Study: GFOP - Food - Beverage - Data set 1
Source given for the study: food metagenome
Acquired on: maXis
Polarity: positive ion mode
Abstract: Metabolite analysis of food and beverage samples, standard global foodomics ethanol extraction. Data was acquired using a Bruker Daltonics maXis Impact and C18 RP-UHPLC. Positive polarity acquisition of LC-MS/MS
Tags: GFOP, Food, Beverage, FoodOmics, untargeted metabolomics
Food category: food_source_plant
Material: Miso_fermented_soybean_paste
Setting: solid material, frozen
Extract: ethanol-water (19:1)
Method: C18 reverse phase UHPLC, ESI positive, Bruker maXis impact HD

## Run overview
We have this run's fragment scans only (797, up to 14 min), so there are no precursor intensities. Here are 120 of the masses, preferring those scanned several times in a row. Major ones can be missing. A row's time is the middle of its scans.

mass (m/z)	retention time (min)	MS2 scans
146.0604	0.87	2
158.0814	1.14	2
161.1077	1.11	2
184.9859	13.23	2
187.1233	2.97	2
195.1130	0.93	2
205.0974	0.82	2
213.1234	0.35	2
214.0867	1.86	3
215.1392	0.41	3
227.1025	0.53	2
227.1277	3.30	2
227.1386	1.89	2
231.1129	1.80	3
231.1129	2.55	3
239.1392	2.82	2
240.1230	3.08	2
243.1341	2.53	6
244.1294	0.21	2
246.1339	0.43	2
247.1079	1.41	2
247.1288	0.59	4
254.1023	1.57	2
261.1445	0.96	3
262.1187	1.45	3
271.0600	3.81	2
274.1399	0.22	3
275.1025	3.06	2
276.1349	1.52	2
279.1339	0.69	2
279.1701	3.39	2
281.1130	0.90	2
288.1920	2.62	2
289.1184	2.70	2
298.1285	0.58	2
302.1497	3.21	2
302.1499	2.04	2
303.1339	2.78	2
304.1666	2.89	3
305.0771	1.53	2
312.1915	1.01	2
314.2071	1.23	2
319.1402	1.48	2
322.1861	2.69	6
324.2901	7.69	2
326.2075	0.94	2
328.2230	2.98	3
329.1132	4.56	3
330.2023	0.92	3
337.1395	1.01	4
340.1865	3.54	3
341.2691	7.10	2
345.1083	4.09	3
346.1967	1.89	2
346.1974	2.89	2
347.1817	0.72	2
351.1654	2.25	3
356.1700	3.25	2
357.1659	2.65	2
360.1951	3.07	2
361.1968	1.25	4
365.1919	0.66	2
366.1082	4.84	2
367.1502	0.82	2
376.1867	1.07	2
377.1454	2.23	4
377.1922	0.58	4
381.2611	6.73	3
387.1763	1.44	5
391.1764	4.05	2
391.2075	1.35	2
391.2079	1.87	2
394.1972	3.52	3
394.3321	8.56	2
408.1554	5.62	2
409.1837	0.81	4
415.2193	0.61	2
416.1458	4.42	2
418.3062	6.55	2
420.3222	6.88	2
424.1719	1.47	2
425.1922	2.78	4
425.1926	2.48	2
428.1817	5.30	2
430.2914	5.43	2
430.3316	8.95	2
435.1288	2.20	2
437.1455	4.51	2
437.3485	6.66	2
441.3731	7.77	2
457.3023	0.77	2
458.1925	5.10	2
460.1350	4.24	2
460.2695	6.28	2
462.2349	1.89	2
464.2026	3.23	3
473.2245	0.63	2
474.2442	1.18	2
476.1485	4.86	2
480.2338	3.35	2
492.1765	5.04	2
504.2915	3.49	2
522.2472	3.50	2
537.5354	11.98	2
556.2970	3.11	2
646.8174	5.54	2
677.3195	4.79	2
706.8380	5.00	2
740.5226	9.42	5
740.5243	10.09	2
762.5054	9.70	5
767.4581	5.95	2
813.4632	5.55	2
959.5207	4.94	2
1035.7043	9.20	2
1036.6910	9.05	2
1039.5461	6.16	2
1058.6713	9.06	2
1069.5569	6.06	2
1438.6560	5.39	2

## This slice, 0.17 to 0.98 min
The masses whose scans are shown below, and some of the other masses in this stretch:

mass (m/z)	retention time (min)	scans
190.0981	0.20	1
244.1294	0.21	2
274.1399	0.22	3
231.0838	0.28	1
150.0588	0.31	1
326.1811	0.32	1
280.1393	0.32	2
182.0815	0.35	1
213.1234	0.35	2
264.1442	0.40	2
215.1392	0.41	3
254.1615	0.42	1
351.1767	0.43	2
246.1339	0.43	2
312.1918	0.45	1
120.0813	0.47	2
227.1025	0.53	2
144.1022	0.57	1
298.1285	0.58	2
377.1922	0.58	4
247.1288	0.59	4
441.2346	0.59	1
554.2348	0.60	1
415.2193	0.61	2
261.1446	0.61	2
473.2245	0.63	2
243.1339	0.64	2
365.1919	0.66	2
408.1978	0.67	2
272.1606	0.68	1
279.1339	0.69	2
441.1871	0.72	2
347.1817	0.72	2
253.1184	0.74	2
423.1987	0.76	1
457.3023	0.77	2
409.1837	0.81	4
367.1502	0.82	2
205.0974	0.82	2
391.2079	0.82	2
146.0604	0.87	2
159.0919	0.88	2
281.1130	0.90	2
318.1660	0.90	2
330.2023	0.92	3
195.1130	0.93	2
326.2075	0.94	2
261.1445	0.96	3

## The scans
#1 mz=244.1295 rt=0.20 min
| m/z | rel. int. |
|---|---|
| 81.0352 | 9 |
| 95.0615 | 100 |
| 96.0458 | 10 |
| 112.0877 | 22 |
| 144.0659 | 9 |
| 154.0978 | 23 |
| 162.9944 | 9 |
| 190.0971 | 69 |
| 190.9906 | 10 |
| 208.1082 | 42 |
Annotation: The ion is C10H18N3O4+. This scan alone may not settle the call. (p = 0.91).
Peak formulas, by exact mass:
  95.0615 C5H7N2+
  112.0877 C5H10N3+
  144.0659 C6H10NO3+
  154.0978 C7H12N3O+ (loss of C3H6O3)
  208.1082 C10H14N3O2+ (loss of 2 H2O)

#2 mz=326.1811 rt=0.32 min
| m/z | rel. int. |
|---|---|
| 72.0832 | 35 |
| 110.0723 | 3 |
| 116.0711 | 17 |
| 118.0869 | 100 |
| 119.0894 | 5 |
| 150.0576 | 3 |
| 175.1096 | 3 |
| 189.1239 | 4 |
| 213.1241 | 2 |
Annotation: Fragments with one fitting formula: 118.0869 C5H12NO2+, 116.0711 C5H10NO2+. No formula scored well. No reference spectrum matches.

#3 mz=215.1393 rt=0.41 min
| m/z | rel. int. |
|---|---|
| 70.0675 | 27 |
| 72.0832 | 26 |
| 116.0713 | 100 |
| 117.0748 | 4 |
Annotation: The ion is C10H19N2O3+. (p = 0.98). Likely class: Carboxylic acids and derivatives. This scan alone may not settle the call.
Peak formulas, by exact mass:
  116.0713 C5H10NO2+ (loss of C5H9NO)

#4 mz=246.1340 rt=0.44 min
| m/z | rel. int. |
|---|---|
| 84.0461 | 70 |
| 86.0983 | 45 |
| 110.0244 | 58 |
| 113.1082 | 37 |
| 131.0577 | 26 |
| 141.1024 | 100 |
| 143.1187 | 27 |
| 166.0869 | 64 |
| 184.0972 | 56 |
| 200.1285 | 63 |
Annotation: Ion C11H20NO5+, likely [M+H]+ of C11H19NO5; structure open.

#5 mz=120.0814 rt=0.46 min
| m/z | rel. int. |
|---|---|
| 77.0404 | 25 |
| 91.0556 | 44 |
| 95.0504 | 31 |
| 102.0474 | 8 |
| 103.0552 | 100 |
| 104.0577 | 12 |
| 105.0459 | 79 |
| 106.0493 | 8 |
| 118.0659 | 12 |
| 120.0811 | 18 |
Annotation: The ion is C8H10N+. This scan alone may not settle the call.

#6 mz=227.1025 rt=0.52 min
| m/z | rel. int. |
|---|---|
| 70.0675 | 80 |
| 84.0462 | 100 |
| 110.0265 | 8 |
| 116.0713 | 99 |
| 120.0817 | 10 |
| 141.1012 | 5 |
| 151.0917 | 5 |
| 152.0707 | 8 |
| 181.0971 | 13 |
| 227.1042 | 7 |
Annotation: The ion is C10H15N2O4+. This scan alone may not settle the call. Much of the strong signal is not assigned to this ion.

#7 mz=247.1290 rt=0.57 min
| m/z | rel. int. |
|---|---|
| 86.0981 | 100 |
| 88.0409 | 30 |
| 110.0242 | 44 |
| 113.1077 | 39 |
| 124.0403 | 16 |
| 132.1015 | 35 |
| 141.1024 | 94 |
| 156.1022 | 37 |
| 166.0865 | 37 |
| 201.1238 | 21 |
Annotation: The ion is C10H19N2O5+. (p = 1.00). Likely class: Carboxylic acids and derivatives.
Peak formulas, by exact mass:
  110.0242 C5H4NO2+
  113.1077 C6H13N2+
  124.0403 C6H6NO2+
  132.1015 C6H14NO2+
  141.1024 C7H13N2O+
  156.1022 C8H14NO2+ (loss of C2H5NO3)
  166.0865 C9H12NO2+
  201.1238 C9H17N2O3+ (loss of CH2O2)

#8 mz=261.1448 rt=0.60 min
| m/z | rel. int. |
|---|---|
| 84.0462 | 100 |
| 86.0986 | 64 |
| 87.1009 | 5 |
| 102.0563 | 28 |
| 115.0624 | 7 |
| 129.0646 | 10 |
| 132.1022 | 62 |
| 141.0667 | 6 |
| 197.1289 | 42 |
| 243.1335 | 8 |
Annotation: The ion is C11H21N2O5+. This scan alone may not settle the call. Much of the strong signal is not assigned to this ion.

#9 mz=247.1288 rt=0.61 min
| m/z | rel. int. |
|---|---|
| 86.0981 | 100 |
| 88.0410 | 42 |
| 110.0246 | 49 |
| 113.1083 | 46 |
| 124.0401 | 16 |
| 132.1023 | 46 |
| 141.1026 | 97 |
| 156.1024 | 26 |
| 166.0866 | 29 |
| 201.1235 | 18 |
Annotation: The ion is C10H19N2O5+. (p = 1.00). Likely class: Carboxylic acids and derivatives.
Peak formulas, by exact mass:
  110.0246 C5H4NO2+
  113.1083 C6H13N2+
  124.0401 C6H6NO2+
  132.1023 C6H14NO2+
  141.1026 C7H13N2O+
  156.1024 C8H14NO2+ (loss of C2H5NO3)
  166.0866 C9H12NO2+
  201.1235 C9H17N2O3+ (loss of CH2O2)

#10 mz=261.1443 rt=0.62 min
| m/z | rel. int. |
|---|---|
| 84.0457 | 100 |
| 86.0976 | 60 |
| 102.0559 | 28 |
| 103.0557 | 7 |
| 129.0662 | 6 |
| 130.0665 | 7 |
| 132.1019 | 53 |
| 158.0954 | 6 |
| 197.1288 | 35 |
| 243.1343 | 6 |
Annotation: Ion C11H21N2O5+, likely [M+H]+ of C11H20N2O5; structure open. This scan alone may not settle the call. (p = 0.90).
Peak formulas, by exact mass:
  86.0976 C5H12N+
  102.0559 C4H8NO2+
  129.0662 C5H9N2O2+
  130.0665 C9H8N+
  132.1019 C6H14NO2+
  197.1288 C10H17N2O2+ (loss of CH2O2 + H2O)
  243.1343 C11H19N2O4+ (loss of H2O)
Possible structures for C11H20N2O5 [M+H]+ (probability):
  19% gamma-Glutamylleucine, CC(C)CC(NC(=O)CCC(N)C(=O)O)C(=O)O
  8% gamma-Glu-Ile, CCC(C)C(NC(=O)CCC(N)C(=O)O)C(=O)O
  4% 2-[[(4S)-4-amino-4-carboxybutanoyl]amino]hexanoic acid, CCCCC(NC(=O)CCC(N)C(=O)O)C(=O)O
  4% Glu-Leu, CC(C)CC(NC(=O)C(N)CCC(=O)O)C(=O)O
  65% other

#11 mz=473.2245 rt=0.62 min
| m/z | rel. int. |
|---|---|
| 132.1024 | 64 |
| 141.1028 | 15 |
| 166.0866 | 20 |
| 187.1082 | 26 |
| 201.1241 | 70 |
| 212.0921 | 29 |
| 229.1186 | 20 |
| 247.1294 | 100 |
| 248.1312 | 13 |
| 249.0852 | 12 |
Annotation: Fragments with one fitting formula: 141.1028 C7H13N2O+, 132.1024 C6H14NO2+. Candidate ion formulas, none certain: C20H33N4O9+, score 0.18. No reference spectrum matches.

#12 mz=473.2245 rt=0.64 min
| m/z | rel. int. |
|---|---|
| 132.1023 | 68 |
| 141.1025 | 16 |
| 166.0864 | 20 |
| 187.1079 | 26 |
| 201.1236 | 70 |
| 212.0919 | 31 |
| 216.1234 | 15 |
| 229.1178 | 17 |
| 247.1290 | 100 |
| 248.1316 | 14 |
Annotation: Fragments with one fitting formula: 141.1025 C7H13N2O+, 132.1023 C6H14NO2+. No formula scored well. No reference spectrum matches.

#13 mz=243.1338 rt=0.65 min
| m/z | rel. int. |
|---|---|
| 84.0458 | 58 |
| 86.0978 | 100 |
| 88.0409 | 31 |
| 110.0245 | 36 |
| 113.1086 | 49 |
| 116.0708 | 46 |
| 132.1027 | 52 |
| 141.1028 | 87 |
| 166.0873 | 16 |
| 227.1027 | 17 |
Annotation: The ion is C11H19N2O4+. (p = 0.90). Likely class: Carboxylic acids and derivatives.
Peak formulas, by exact mass:
  110.0245 C5H4NO2+
  113.1086 C6H13N2+
  116.0708 C5H10NO2+
  132.1027 C6H14NO2+
  141.1028 C7H13N2O+
  166.0873 C9H12NO2+ (loss of C2H7NO2)
  227.1027 C10H15N2O4+ (loss of CH4)

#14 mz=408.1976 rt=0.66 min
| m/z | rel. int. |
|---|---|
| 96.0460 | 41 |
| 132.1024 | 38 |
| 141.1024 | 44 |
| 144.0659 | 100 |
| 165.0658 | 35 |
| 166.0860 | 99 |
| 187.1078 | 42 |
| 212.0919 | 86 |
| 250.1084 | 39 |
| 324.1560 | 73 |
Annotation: Ion C16H30N3O9+, likely [M+H]+ of C16H29N3O9; structure open. (p = 0.76).
Peak formulas, by exact mass:
  132.1024 C6H14NO2+
  141.1024 C7H13N2O+
  144.0659 C6H10NO3+
  165.0658 C8H9N2O2+
  166.0860 C9H12NO2+
  187.1078 C8H15N2O3+
  212.0919 C10H14NO4+
  250.1084 C13H16NO4+
  324.1560 C15H22N3O5+

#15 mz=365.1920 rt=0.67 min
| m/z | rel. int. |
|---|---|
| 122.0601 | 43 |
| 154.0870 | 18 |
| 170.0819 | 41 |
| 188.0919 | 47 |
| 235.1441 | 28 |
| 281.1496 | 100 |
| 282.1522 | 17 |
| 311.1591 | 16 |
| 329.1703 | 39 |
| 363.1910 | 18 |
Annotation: Ion C15H29N2O8+, likely [M+H]+ of C15H28N2O8; structure open. (p = 0.90). Likely class: Carboxylic acids and derivatives.
Peak formulas, by exact mass:
  122.0601 C7H8NO+
  154.0870 C8H12NO2+
  170.0819 C8H12NO3+
  188.0919 C8H14NO4+
  235.1441 C13H19N2O2+
  281.1496 C14H21N2O4+
Possible structures for C15H28N2O8 [M+H]+ (probability):
  8% CC(C)CC(NC(=O)C(C)NCC(=O)C(O)C(O)C(O)CO)C(=O)O (in silico)
  4% CC(C)CC(NC(=O)C(C)NC(C=O)C(O)C(O)C(O)CO)C(=O)O (in silico)
  88% other

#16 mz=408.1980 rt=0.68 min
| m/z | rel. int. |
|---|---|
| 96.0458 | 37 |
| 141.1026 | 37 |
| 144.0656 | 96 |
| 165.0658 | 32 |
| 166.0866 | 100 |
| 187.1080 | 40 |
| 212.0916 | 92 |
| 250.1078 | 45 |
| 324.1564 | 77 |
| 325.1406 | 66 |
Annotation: Ion C16H30N3O9+, likely [M+H]+ of C16H29N3O9; structure open. (p = 0.75).
Peak formulas, by exact mass:
  141.1026 C7H13N2O+
  144.0656 C6H10NO3+
  165.0658 C8H9N2O2+
  166.0866 C9H12NO2+
  187.1080 C8H15N2O3+
  212.0916 C10H14NO4+
  250.1078 C13H16NO4+
  324.1564 C15H22N3O5+
  325.1406 C15H21N2O6+

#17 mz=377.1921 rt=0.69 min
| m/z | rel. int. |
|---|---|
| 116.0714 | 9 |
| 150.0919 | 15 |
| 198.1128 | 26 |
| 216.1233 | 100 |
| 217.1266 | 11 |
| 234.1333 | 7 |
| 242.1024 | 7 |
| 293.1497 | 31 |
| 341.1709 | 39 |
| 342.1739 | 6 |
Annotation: Ion C16H29N2O8+, likely [M+H]+ of C16H28N2O8; structure open. (p = 1.00). Likely class: Carboxylic acids and derivatives.
Peak formulas, by exact mass:
  116.0714 C5H10NO2+
  150.0919 C9H12NO+
  198.1128 C10H16NO3+
  216.1233 C10H18NO4+
  242.1024 C11H16NO5+
  293.1497 C15H21N2O4+
  341.1709 C16H25N2O6+ (loss of 2 H2O)
Possible structures for C16H28N2O8 [M+H]+ (probability):
  14% CC(C)C(NCC(=O)C(O)C(O)C(O)CO)C(=O)N1CCCC1C(=O)O (in silico)
  86% other

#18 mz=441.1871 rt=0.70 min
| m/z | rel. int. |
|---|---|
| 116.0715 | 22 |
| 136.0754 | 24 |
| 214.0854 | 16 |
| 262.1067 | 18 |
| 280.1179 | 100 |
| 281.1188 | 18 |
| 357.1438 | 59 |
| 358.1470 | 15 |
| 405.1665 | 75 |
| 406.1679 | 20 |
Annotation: Ion C20H29N2O9+, likely [M+H]+ of C20H28N2O9; structure open. (p = 0.96). Likely class: Carboxylic acids and derivatives.
Peak formulas, by exact mass:
  116.0715 C5H10NO2+
  136.0754 C8H10NO+
  280.1179 C14H18NO5+
  357.1438 C16H23NO8+•
  405.1665 C20H25N2O7+ (loss of 2 H2O)
Possible structures for C20H28N2O9 [M+H]+ (probability):
  7% O=C(CNC(Cc1ccc(O)cc1)C(=O)N1CCCC1C(=O)O)C(O)C(O)C(O)CO (in silico)
  6% O=C(O)C1CCCN1C(=O)C(Cc1ccc(O)cc1)NCC1(O)OC(CO)C(O)C1O (in silico)
  87% other

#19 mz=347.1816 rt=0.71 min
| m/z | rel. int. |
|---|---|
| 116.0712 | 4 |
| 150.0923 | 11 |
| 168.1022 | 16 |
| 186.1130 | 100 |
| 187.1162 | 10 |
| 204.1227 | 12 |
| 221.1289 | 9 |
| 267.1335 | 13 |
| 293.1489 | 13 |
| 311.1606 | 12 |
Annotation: Best ion formula, uncertain: C15H27N2O7+. This ion alone may not settle the call. (p = 0.86).
Peak formulas, by exact mass:
  116.0712 C5H10NO2+
  150.0923 C9H12NO+
  168.1022 C9H14NO2+
  186.1130 C9H16NO3+
  204.1227 C9H18NO4+
  221.1289 C12H17N2O2+
  311.1606 C15H23N2O5+ (loss of 2 H2O)

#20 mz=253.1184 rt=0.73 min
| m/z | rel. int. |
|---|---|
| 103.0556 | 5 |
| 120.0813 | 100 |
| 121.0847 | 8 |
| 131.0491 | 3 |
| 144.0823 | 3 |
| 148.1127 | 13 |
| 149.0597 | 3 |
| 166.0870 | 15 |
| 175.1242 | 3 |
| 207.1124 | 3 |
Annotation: [M+H]+ of C12H16N2O4; a weak lead is Ser-phe, NC(CO)C(=O)NC(Cc1ccccc1)C(=O)O or something close to it. (p = 0.67). Likely class: Carboxylic acids and derivatives.
Peak formulas, by exact mass:
  120.0813 C8H10N+
  148.1127 C10H14N+
  166.0870 C9H12NO2+ (loss of C3H5NO2)
Possible structures for C12H16N2O4 [M+H]+ (probability):
  40% Ser-phe, NC(CO)C(=O)NC(Cc1ccccc1)C(=O)O
  3% H-Phe-Ser-OH, NC(Cc1ccccc1)C(=O)NC(CO)C(=O)O
  57% other

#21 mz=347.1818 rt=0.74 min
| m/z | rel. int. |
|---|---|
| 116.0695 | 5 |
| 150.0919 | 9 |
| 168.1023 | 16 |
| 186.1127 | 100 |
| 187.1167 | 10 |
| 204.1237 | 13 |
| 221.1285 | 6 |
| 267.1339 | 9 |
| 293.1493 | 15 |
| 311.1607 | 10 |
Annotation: Best ion formula, uncertain: C15H27N2O7+. This ion alone may not settle the call. (p = 0.53).
Peak formulas, by exact mass:
  150.0919 C9H12NO+
  168.1023 C9H14NO2+
  186.1127 C9H16NO3+
  204.1237 C9H18NO4+
  221.1285 C12H17N2O2+
  267.1339 C13H19N2O4+
  311.1607 C15H23N2O5+ (loss of 2 H2O)

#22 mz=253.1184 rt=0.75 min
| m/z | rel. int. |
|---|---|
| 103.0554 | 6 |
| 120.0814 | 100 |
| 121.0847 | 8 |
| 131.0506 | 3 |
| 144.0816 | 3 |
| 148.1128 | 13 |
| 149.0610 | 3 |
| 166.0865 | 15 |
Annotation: [M+H]+ of C12H16N2O4; a weak lead is Ser-phe, NC(CO)C(=O)NC(Cc1ccccc1)C(=O)O or something close to it. (p = 0.67). Likely class: Carboxylic acids and derivatives.
Peak formulas, by exact mass:
  103.0554 C8H7+
  120.0814 C8H10N+
  148.1128 C10H14N+
  166.0865 C9H12NO2+ (loss of C3H5NO2)
Possible structures for C12H16N2O4 [M+H]+ (probability):
  40% Ser-phe, NC(CO)C(=O)NC(Cc1ccccc1)C(=O)O
  3% H-Phe-Ser-OH, NC(Cc1ccccc1)C(=O)NC(CO)C(=O)O
  57% other

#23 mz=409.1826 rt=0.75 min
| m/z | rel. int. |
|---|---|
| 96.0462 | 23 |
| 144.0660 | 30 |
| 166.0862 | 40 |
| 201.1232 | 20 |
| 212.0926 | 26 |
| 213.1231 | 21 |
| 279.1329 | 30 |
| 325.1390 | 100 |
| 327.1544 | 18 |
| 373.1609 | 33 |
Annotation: Best ion formula, uncertain: C16H29N2O10+. (p = 0.52).
Peak formulas, by exact mass:
  144.0660 C6H10NO3+
  166.0862 C9H12NO2+
  201.1232 C9H17N2O3+
  212.0926 C10H14NO4+
  213.1231 C10H17N2O3+
  373.1609 C16H25N2O8+ (loss of 2 H2O)
Possible structures for C16H28N2O10 [M+H]+ (probability):
  6% CC(C)CC(NC(=O)C(CC(=O)O)NCC(=O)C(O)C(O)C(O)CO)C(=O)O (in silico)
  4% N-(1-deoxyfructos-1-yl)-isoleucyl-aspartate, CCC(C)C(NCC1(O)OCC(O)C(O)C1O)C(=O)NC(CC(=O)O)C(=O)O
  90% other

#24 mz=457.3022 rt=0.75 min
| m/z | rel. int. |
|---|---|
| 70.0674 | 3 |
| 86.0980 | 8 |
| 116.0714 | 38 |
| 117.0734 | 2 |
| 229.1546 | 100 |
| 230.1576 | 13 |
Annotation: The ion is C22H41N4O6+. (p = 0.98). Likely class: Carboxylic acids and derivatives.
Peak formulas, by exact mass:
  116.0714 C5H10NO2+
  229.1546 C11H21N2O3+

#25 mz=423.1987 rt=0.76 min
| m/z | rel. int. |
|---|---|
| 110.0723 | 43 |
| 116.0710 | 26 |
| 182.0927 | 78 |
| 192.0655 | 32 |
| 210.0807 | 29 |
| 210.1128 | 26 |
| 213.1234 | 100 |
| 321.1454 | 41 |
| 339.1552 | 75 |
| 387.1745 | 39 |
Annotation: Best ion formula, uncertain: C18H27N6O6+. (p = 0.54).
Peak formulas, by exact mass:
  110.0723 C5H8N3+
  116.0710 C5H10NO2+
  182.0927 C8H12N3O2+
  192.0655 C10H10NO3+
  210.1128 C11H16NO3+
  213.1234 C10H17N2O3+
  321.1454 C16H21N2O5+
  339.1552 C16H23N2O6+ (loss of C2H4N4)

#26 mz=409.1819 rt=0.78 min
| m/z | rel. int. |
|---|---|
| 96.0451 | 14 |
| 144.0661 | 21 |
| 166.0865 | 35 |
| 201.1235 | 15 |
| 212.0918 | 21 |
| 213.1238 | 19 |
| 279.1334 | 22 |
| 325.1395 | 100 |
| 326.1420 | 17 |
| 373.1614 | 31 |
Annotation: Ion C16H29N2O10+, likely [M+H]+ of C16H28N2O10; structure open. (p = 0.92).
Peak formulas, by exact mass:
  96.0451 C5H6NO+
  144.0661 C6H10NO3+
  166.0865 C9H12NO2+
  201.1235 C9H17N2O3+
  212.0918 C10H14NO4+
  213.1238 C10H17N2O3+
  325.1395 C15H21N2O6+
  373.1614 C16H25N2O8+ (loss of 2 H2O)
Possible structures for C16H28N2O10 [M+H]+ (probability):
  11% N-(1-deoxyfructos-1-yl)-isoleucyl-aspartate, CCC(C)C(NCC1(O)OCC(O)C(O)C1O)C(=O)NC(CC(=O)O)C(=O)O
  7% CC(C)CC(NC(=O)C(CC(=O)O)NCC(=O)C(O)C(O)C(O)CO)C(=O)O (in silico)
  82% other

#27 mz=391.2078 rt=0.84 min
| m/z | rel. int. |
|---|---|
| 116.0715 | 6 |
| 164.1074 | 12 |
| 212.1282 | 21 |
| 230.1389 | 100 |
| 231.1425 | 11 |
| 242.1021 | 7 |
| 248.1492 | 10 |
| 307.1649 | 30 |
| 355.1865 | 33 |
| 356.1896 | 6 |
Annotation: Ion C17H31N2O8+, likely [M+H]+ of C17H30N2O8; structure open. (p = 0.94). Likely class: Carboxylic acids and derivatives.
Peak formulas, by exact mass:
  116.0715 C5H10NO2+
  164.1074 C10H14NO+
  212.1282 C11H18NO3+
  230.1389 C11H20NO4+
  242.1021 C11H16NO5+
  248.1492 C11H22NO5+
  355.1865 C17H27N2O6+ (loss of 2 H2O)
Possible structures for C17H30N2O8 [M+H]+ (probability):
  17% CC(C)CC(NCC(=O)C(O)C(O)C(O)CO)C(=O)N1CCCC1C(=O)O (in silico)
  3% CCC(C)C(NCC(=O)C(O)C(O)C(O)CO)C(=O)N1CCCC1C(=O)O (in silico)
  80% other

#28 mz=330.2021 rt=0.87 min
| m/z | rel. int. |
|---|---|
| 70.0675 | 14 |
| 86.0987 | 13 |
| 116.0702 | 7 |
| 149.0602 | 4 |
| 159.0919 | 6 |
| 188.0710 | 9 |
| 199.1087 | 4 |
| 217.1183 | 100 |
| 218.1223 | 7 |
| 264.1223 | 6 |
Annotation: [M+H]+ of C15H27N3O5; a weak lead is Ile-Thr-Pro, CCC(C)C(N)C(=O)NC(C(=O)N1CCCC1C(=O)O)C(C)O or something close to it. This scan alone may not settle the call. (p = 0.52).
Peak formulas, by exact mass:
  116.0702 C5H10NO2+
  149.0602 C9H9O2+
  159.0919 C10H11N2+
  199.1087 C9H15N2O3+
  217.1183 C9H17N2O4+
Possible structures for C15H27N3O5 [M+H]+ (probability):
  20% Ile-Thr-Pro, CCC(C)C(N)C(=O)NC(C(=O)N1CCCC1C(=O)O)C(C)O
  10% Leu-Thr-Pro, CC(C)CC(N)C(=O)NC(C(=O)N1CCCC1C(=O)O)C(C)O
  70% other

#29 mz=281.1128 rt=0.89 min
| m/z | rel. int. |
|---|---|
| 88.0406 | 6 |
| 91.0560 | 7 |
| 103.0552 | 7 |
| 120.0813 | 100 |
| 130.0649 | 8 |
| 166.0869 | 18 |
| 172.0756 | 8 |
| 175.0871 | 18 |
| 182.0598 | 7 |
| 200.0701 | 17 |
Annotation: C13H16N2O5, seen as [M+H]+. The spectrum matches Asp-Phe, NC(CC(=O)O)C(O)=NC(Cc1ccccc1)C(=O)O (MSI level 2). Compound class: Organic acids and derivatives > Carboxylic acids and derivatives.
Peak formulas, by exact mass:
  103.0552 C8H7+
  120.0813 C8H10N+ phenylalanine immonium
  130.0649 C9H8N+
  166.0869 C9H12NO2+
  172.0756 C11H10NO+
  175.0871 C10H11N2O+
  182.0598 C12H8NO+

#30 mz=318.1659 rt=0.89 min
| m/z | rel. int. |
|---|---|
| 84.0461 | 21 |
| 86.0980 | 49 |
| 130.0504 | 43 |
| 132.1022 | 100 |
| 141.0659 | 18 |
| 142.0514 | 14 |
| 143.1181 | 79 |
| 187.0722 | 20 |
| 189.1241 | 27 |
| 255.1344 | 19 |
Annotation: Best ion formula, uncertain: C13H24N3O6+. This scan alone may not settle the call. (p = 0.75).
Peak formulas, by exact mass:
  130.0504 C5H8NO3+
  132.1022 C6H14NO2+
  141.0659 C6H9N2O2+
  143.1181 C7H15N2O+
  187.0722 C7H11N2O4+
  189.1241 C8H17N2O3+
  255.1344 C12H19N2O4+ (loss of CH5NO2)

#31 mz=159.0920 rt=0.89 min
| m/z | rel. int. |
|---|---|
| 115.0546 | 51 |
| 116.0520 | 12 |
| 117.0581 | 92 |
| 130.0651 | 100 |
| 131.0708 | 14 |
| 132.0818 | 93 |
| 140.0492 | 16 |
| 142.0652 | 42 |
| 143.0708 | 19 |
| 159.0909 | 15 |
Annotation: The ion is C10H11N2+. (p = 1.00). Likely class: Indoles and derivatives.
Peak formulas, by exact mass:
  115.0546 C9H7+ (loss of CH4N2)
  117.0581 C8H7N+•
  130.0651 C9H8N+ (loss of CH3N)
  132.0818 C9H10N+ (loss of HCN)
  142.0652 C10H8N+ (loss of NH3)
  159.0909 C10H11N2+ precursor

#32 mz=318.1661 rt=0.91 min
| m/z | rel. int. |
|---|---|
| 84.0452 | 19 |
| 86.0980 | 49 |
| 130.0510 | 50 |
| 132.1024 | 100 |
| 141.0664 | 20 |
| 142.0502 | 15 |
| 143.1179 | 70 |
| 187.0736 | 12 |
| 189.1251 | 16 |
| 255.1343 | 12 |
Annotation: Best ion formula, uncertain: C13H24N3O6+. This scan alone may not settle the call. (p = 0.75).
Peak formulas, by exact mass:
  84.0452 C4H6NO+
  130.0510 C5H8NO3+
  132.1024 C6H14NO2+
  141.0664 C6H9N2O2+
  142.0502 C6H8NO3+
  143.1179 C7H15N2O+
  255.1343 C12H19N2O4+ (loss of CH5NO2)

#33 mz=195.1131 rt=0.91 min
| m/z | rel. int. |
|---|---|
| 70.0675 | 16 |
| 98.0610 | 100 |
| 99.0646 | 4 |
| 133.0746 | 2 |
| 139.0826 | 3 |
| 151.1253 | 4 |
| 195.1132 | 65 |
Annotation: The ion is C10H15N2O2+. This scan alone may not settle the call. (p = 0.98).
Peak formulas, by exact mass:
  98.0610 C5H8NO+ (loss of C5H7NO)
  195.1132 C10H15N2O2+ precursor

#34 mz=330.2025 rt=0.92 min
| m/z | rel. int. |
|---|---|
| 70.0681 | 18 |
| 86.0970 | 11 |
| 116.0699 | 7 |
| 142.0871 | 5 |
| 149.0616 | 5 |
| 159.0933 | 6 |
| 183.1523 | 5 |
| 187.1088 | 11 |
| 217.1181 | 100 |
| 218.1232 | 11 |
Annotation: [M+H]+ of C15H27N3O5; a weak lead is Ile-Thr-Pro, CCC(C)C(N)C(=O)NC(C(=O)N1CCCC1C(=O)O)C(C)O or something close to it. (p = 0.52). Likely class: Carboxylic acids and derivatives. This scan alone may not settle the call.
Peak formulas, by exact mass:
  86.0970 C5H12N+
  142.0871 C7H12NO2+
  187.1088 C8H15N2O3+
  217.1181 C9H17N2O4+
Possible structures for C15H27N3O5 [M+H]+ (probability):
  22% Ile-Thr-Pro, CCC(C)C(N)C(=O)NC(C(=O)N1CCCC1C(=O)O)C(C)O
  12% Leu-Thr-Pro, CC(C)CC(N)C(=O)NC(C(=O)N1CCCC1C(=O)O)C(C)O
  66% other

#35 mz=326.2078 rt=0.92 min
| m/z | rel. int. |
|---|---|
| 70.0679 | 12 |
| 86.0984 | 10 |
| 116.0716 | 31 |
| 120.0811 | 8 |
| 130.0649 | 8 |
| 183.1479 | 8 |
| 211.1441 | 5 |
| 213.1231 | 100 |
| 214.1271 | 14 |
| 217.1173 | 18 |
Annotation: [M+H]+ of C16H27N3O4; a weak lead is Ile-Pro-Pro, CCC(C)C(N)C(=O)N1CCCC1C(=O)N1CCCC1C(=O)O or something close to it. This scan alone may not settle the call. (p = 0.51).
Peak formulas, by exact mass:
  116.0716 C5H10NO2+
  120.0811 C8H10N+
  130.0649 C9H8N+
  211.1441 C11H19N2O2+
  213.1231 C10H17N2O3+
Possible structures for C16H27N3O4 [M+H]+ (probability):
  31% Ile-Pro-Pro, CCC(C)C(N)C(=O)N1CCCC1C(=O)N1CCCC1C(=O)O
  27% Leu-Pro-Pro, CC(C)CC(N)C(=O)N1CCCC1C(=O)N1CCCC1C(=O)O
  42% other

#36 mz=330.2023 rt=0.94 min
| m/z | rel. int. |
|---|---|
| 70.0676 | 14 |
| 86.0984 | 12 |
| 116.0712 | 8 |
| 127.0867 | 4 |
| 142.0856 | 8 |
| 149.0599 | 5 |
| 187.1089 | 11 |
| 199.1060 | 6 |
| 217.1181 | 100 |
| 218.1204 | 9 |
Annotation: [M+H]+ of C15H27N3O5; a weak lead is Ile-Pro-Thr, CCC(C)C(N)C(=O)N1CCCC1C(=O)NC(C(=O)O)C(C)O or something close to it. (p = 0.51).
Peak formulas, by exact mass:
  116.0712 C5H10NO2+
  127.0867 C6H11N2O+
  149.0599 C9H9O2+
  187.1089 C8H15N2O3+
  217.1181 C9H17N2O4+
Possible structures for C15H27N3O5 [M+H]+ (probability):
  17% Ile-Pro-Thr, CCC(C)C(N)C(=O)N1CCCC1C(=O)NC(C(=O)O)C(C)O
  4% Leu-Pro-Thr, CC(C)CC(N)C(=O)N1CCCC1C(=O)NC(C(=O)O)C(C)O
  79% other

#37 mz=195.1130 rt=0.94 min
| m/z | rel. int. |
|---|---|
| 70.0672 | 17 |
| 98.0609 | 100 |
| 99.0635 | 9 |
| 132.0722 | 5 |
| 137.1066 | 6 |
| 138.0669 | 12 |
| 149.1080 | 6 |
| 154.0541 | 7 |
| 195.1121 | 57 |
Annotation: The ion is C10H15N2O2+. This scan alone may not settle the call. (p = 0.98).
Peak formulas, by exact mass:
  98.0609 C5H8NO+ (loss of C5H7NO)
  149.1080 C9H13N2+ (loss of CH2O2)
  195.1121 C10H15N2O2+ precursor

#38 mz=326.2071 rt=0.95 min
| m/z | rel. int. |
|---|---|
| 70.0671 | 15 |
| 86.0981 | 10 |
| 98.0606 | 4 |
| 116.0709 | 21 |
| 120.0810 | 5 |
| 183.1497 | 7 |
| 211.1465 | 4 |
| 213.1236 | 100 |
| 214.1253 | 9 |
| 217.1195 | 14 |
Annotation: [M+H]+ of C16H27N3O4; a weak lead is Ile-Pro-Pro, CCC(C)C(N)C(=O)N1CCCC1C(=O)N1CCCC1C(=O)O or something close to it. (p = 0.52). Likely class: Polypeptides.
Peak formulas, by exact mass:
  116.0709 C5H10NO2+
  120.0810 C8H10N+
  183.1497 C10H19N2O+
  213.1236 C10H17N2O3+
  217.1195 C9H17N2O4+
Possible structures for C16H27N3O4 [M+H]+ (probability):
  34% Ile-Pro-Pro, CCC(C)C(N)C(=O)N1CCCC1C(=O)N1CCCC1C(=O)O
  30% Leu-Pro-Pro, CC(C)CC(N)C(=O)N1CCCC1C(=O)N1CCCC1C(=O)O
  36% other

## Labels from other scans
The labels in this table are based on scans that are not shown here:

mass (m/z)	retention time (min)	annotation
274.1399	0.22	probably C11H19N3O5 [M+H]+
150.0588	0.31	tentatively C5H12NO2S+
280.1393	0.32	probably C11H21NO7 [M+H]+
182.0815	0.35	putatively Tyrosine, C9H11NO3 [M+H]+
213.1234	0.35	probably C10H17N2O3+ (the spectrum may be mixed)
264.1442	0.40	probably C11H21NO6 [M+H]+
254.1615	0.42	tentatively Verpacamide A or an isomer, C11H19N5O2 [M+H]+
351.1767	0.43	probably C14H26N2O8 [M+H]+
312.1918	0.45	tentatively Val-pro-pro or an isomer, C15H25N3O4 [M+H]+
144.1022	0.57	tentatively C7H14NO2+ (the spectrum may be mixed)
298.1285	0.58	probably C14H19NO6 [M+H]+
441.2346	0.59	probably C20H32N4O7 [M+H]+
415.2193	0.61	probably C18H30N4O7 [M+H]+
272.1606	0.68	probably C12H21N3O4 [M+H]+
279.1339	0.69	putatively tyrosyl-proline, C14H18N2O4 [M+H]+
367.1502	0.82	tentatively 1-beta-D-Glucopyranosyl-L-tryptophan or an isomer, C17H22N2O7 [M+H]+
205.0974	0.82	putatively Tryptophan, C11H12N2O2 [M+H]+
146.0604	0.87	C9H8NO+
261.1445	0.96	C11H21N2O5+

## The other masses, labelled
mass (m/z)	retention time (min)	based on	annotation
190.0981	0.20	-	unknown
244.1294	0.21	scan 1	probably C10H18N3O4+
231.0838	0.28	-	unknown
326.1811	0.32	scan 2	unknown
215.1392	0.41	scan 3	probably C10H19N2O3+
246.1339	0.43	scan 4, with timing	probably [M+H-H2O]+ of the molecule that gives 264.1442 (C11H21NO6)
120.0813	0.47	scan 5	probably C8H10N+
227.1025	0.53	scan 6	probably C10H15N2O4+ (the spectrum may be mixed)
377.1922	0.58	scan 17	probably C16H28N2O8 [M+H]+
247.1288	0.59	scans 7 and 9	C10H19N2O5+
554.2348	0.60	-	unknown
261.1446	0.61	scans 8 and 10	probably C11H20N2O5 [M+H]+
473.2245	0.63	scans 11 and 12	unknown
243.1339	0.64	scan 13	C11H19N2O4+
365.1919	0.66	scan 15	probably C15H28N2O8 [M+H]+
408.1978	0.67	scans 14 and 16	probably C16H29N3O9 [M+H]+
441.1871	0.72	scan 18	probably C20H28N2O9 [M+H]+
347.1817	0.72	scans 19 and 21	tentatively C15H27N2O7+
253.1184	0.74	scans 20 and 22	tentatively Ser-phe or an isomer, C12H16N2O4 [M+H]+
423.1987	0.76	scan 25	tentatively C18H27N6O6+
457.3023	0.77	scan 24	C22H41N4O6+
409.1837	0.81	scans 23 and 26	probably C16H28N2O10 [M+H]+
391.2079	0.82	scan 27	probably C17H30N2O8 [M+H]+
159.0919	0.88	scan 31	C10H11N2+
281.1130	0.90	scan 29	putatively Asp-Phe, C13H16N2O5 [M+H]+
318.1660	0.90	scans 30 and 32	tentatively C13H24N3O6+
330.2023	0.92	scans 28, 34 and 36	tentatively Ile-Thr-Pro or an isomer, C15H27N3O5 [M+H]+
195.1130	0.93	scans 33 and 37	probably C10H15N2O2+
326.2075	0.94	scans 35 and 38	tentatively Ile-Pro-Pro or an isomer, C16H27N3O4 [M+H]+

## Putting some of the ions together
- At 0.40 min, 2 masses probably come from one molecule, C11H21NO6: 264.1442 [M+H]+ and 246.1339 [M+H-H2O]+.